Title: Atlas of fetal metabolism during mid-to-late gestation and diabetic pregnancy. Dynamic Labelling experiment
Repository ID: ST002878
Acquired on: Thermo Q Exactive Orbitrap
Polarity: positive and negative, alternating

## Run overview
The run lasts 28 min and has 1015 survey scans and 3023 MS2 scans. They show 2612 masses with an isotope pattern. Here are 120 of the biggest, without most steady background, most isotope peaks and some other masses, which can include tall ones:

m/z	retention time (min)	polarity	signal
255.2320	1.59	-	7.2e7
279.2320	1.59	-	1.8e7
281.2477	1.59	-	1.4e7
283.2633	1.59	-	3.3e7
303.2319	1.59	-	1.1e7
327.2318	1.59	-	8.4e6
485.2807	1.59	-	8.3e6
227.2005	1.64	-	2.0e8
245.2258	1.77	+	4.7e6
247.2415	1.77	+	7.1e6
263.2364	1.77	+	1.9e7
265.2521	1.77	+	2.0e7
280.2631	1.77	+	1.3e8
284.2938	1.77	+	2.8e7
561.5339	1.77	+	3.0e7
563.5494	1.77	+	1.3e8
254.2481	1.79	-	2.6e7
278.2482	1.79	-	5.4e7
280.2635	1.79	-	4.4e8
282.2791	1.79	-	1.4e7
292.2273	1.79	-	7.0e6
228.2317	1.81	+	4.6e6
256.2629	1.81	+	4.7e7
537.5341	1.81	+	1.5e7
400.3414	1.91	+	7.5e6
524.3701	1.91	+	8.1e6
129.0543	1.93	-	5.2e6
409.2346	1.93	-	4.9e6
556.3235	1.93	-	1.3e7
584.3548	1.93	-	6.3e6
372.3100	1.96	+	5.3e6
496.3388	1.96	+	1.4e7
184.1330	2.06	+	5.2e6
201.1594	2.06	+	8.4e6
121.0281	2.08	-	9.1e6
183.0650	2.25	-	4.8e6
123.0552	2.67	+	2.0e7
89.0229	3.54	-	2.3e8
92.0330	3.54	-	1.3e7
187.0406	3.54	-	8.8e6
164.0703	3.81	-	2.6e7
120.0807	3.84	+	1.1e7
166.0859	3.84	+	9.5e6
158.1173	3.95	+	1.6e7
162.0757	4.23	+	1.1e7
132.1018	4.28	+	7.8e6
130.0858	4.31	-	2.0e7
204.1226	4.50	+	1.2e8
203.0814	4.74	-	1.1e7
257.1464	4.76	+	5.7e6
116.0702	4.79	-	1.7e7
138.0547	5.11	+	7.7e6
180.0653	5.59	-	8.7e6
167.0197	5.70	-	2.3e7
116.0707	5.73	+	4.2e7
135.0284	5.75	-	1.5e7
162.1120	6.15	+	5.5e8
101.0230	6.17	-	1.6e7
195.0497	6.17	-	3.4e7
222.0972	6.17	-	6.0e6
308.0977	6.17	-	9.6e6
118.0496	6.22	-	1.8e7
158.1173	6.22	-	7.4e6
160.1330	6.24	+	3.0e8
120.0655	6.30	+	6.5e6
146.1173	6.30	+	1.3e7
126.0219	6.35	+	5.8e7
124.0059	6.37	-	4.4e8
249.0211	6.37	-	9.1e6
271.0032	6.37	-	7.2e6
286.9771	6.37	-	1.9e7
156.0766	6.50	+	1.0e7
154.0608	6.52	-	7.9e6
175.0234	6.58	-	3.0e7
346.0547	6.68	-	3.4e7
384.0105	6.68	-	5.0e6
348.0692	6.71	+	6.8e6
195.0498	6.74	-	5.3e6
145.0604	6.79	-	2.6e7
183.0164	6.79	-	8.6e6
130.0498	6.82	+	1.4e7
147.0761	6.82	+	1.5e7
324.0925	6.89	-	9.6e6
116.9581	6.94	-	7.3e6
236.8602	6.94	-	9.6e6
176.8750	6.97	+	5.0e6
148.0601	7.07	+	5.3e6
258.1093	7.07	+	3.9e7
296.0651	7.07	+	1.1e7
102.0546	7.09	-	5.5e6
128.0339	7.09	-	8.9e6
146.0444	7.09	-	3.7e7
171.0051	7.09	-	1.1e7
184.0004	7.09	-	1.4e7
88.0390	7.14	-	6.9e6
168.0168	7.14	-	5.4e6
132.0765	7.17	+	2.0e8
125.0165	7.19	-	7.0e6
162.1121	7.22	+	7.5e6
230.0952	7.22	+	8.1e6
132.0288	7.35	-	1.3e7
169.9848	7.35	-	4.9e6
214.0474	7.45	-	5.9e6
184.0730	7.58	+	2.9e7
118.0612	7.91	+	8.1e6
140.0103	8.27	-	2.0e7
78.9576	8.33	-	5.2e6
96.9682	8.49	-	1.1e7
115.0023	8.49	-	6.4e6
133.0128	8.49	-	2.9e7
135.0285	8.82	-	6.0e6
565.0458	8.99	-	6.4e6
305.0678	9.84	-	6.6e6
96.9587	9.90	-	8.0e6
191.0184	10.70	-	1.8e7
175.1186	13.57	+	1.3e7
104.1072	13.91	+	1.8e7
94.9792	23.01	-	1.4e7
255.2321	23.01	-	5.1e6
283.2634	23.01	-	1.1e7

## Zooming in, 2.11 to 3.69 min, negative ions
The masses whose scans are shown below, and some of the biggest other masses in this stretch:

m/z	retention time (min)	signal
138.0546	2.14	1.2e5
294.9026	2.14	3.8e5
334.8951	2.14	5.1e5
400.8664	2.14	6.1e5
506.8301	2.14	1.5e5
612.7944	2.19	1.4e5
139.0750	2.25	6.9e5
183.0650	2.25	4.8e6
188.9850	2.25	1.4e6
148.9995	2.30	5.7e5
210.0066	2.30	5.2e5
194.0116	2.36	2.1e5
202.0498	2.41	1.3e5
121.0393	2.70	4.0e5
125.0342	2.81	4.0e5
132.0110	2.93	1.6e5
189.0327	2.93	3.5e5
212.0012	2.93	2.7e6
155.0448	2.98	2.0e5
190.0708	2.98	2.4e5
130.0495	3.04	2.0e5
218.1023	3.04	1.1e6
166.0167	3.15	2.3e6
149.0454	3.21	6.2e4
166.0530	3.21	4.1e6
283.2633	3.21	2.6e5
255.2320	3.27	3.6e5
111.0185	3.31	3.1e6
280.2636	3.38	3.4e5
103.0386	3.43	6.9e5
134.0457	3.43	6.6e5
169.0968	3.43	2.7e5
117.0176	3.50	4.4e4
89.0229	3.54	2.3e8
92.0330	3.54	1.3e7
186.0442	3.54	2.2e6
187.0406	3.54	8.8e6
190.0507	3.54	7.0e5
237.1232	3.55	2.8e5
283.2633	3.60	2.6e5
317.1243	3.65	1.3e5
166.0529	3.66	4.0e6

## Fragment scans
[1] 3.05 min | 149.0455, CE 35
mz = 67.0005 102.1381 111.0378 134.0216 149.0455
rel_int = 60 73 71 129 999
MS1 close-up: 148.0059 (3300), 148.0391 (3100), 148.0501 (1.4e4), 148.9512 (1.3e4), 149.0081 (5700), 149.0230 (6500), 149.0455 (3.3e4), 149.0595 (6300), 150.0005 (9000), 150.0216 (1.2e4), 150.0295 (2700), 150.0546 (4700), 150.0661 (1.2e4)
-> Ion formula probably C5H9O5-. The spectrum may be mixed.

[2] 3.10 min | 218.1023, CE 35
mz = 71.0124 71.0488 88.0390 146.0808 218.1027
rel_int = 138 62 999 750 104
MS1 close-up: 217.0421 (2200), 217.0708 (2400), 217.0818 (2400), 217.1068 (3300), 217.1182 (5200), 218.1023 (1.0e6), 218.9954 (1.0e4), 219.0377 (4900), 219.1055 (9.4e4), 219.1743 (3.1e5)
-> Best structure, with high confidence: pantothenic acid, CC(C)(CO)C(O)C(=O)NCCC(=O)O (C9H17NO5, [M-H]-).

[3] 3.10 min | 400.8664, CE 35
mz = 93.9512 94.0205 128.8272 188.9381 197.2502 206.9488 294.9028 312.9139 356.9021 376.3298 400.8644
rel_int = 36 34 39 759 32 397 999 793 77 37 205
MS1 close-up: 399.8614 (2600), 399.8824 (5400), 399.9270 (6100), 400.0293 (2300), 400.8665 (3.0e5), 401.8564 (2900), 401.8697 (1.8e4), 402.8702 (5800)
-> Reads as inorganic or metal-containing ion.

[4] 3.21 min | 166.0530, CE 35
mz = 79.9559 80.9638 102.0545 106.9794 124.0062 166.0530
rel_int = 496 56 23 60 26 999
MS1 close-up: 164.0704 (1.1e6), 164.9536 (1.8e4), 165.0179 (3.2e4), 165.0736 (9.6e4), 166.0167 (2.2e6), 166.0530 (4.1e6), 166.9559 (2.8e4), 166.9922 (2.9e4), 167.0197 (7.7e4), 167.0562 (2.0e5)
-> Reads as inorganic or metal-containing ion. This scan alone may not settle the call.

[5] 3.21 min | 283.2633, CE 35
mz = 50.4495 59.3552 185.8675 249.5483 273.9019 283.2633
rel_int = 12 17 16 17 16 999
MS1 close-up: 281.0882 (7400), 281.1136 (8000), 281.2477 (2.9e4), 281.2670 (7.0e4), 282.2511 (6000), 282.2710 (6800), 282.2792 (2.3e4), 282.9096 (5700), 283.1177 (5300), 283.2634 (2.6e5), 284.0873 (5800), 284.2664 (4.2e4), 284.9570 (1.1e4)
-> Ion formula probably C18H35O2-. This scan alone may not settle the call.

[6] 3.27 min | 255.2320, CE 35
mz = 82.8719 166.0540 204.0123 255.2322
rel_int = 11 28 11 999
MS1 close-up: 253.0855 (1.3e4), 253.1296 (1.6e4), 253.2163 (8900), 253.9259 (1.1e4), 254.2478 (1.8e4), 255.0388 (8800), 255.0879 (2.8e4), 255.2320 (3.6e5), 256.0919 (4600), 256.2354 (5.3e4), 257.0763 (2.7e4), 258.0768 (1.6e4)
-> Ion formula probably C16H31O2-.

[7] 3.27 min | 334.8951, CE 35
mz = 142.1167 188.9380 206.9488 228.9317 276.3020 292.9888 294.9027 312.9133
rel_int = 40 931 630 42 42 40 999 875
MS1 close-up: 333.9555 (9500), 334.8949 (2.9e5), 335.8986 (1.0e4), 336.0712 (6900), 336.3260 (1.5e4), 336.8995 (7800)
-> Reads as inorganic or metal-containing ion.

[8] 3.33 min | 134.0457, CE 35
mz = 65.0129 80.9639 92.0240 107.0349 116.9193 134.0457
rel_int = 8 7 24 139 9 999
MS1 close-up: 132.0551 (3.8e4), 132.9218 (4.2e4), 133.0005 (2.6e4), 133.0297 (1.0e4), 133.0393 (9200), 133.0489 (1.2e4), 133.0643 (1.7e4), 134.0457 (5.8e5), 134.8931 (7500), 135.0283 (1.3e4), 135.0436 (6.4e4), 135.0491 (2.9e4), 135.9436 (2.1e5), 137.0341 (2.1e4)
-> Mass differences fit HCN to 107.0349. By mass alone: 107.0349 C3H7O4-. Formula candidates: C4H8NO4-, score 0.47.

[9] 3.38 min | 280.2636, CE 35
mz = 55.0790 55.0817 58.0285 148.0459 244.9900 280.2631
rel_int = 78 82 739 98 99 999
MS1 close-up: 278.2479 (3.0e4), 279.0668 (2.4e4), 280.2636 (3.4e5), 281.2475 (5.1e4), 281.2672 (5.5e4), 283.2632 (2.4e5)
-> Ion formula probably C18H34NO-.

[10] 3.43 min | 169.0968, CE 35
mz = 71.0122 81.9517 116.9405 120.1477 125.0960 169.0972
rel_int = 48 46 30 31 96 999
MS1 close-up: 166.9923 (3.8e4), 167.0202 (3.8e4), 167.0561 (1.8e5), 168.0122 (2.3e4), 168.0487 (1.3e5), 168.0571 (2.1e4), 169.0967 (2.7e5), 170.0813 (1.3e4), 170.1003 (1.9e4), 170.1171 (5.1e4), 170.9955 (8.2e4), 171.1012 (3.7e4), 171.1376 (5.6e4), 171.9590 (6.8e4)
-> Ion formula probably C8H13N2O2-. The call may need more than this one scan.

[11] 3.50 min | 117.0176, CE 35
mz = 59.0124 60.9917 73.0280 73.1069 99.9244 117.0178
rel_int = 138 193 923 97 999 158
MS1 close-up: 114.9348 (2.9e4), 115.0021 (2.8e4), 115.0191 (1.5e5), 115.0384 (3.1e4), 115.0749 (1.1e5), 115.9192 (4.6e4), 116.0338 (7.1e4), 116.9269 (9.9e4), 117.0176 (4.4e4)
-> Reads as inorganic or metal-containing ion. This scan alone may not settle the call. The spectrum may be mixed.

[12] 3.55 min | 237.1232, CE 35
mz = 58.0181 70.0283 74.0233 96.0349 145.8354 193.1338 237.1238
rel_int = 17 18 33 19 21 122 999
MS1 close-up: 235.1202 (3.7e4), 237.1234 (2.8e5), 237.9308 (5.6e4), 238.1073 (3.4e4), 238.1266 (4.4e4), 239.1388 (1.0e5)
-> Composition C12H17N2O3-; not identified further. This scan alone may not settle the call.

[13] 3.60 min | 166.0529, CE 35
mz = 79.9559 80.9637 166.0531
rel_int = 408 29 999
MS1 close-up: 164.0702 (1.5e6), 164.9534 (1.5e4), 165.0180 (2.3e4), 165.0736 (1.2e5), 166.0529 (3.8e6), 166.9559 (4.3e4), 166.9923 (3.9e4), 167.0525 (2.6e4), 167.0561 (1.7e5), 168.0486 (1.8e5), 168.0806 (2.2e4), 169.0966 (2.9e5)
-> Reads as inorganic or metal-containing ion. This scan alone may not settle the call.

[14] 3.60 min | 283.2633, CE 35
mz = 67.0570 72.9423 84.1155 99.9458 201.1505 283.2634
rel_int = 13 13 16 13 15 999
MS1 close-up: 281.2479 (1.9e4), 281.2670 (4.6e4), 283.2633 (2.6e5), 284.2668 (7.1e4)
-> Ion formula probably C18H35O2-.

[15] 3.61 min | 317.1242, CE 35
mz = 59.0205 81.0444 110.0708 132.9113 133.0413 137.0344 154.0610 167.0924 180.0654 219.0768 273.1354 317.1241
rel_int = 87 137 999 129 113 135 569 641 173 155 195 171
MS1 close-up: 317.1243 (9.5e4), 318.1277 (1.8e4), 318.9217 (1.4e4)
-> Composition C15H17N4O4-; not identified further.

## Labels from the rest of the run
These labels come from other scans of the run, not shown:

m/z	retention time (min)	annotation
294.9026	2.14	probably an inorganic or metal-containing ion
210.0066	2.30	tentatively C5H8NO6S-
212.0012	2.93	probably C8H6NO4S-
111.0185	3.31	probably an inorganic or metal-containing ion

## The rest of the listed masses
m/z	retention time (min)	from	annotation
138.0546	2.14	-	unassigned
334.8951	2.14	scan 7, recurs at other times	probably an inorganic or metal-containing ion (perhaps background, or a peak's tail)
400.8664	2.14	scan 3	probably an inorganic or metal-containing ion
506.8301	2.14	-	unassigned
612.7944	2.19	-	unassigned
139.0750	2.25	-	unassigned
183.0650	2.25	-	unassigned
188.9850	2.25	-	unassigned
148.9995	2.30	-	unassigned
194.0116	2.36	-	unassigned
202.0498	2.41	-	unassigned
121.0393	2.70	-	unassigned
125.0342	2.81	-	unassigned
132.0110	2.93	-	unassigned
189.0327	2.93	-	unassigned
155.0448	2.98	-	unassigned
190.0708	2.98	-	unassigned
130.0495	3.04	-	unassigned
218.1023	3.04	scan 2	likely pantothenic acid, C9H17NO5 [M-H]-
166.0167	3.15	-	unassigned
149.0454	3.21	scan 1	tentatively C5H9O5- (the spectrum may be mixed)
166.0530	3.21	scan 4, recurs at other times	probably an inorganic or metal-containing ion (perhaps background, or a peak's tail)
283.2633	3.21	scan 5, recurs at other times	tentatively C18H35O2- (perhaps background, or a peak's tail)
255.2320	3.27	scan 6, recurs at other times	tentatively C16H31O2- (perhaps background, or a peak's tail)
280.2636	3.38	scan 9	tentatively C18H34NO-
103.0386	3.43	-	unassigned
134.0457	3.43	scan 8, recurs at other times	unassigned (perhaps background, or a peak's tail)
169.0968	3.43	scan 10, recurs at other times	tentatively C8H13N2O2- (perhaps background, or a peak's tail)
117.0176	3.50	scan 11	probably an inorganic or metal-containing ion
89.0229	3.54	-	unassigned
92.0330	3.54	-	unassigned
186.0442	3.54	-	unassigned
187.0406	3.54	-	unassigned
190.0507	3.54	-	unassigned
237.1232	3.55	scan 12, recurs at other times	probably C12H17N2O3- (perhaps background, or a peak's tail)
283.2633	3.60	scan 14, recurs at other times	tentatively C18H35O2- (perhaps background, or a peak's tail)
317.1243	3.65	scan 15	probably C15H17N4O4-
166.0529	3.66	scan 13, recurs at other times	probably an inorganic or metal-containing ion (perhaps background, or a peak's tail)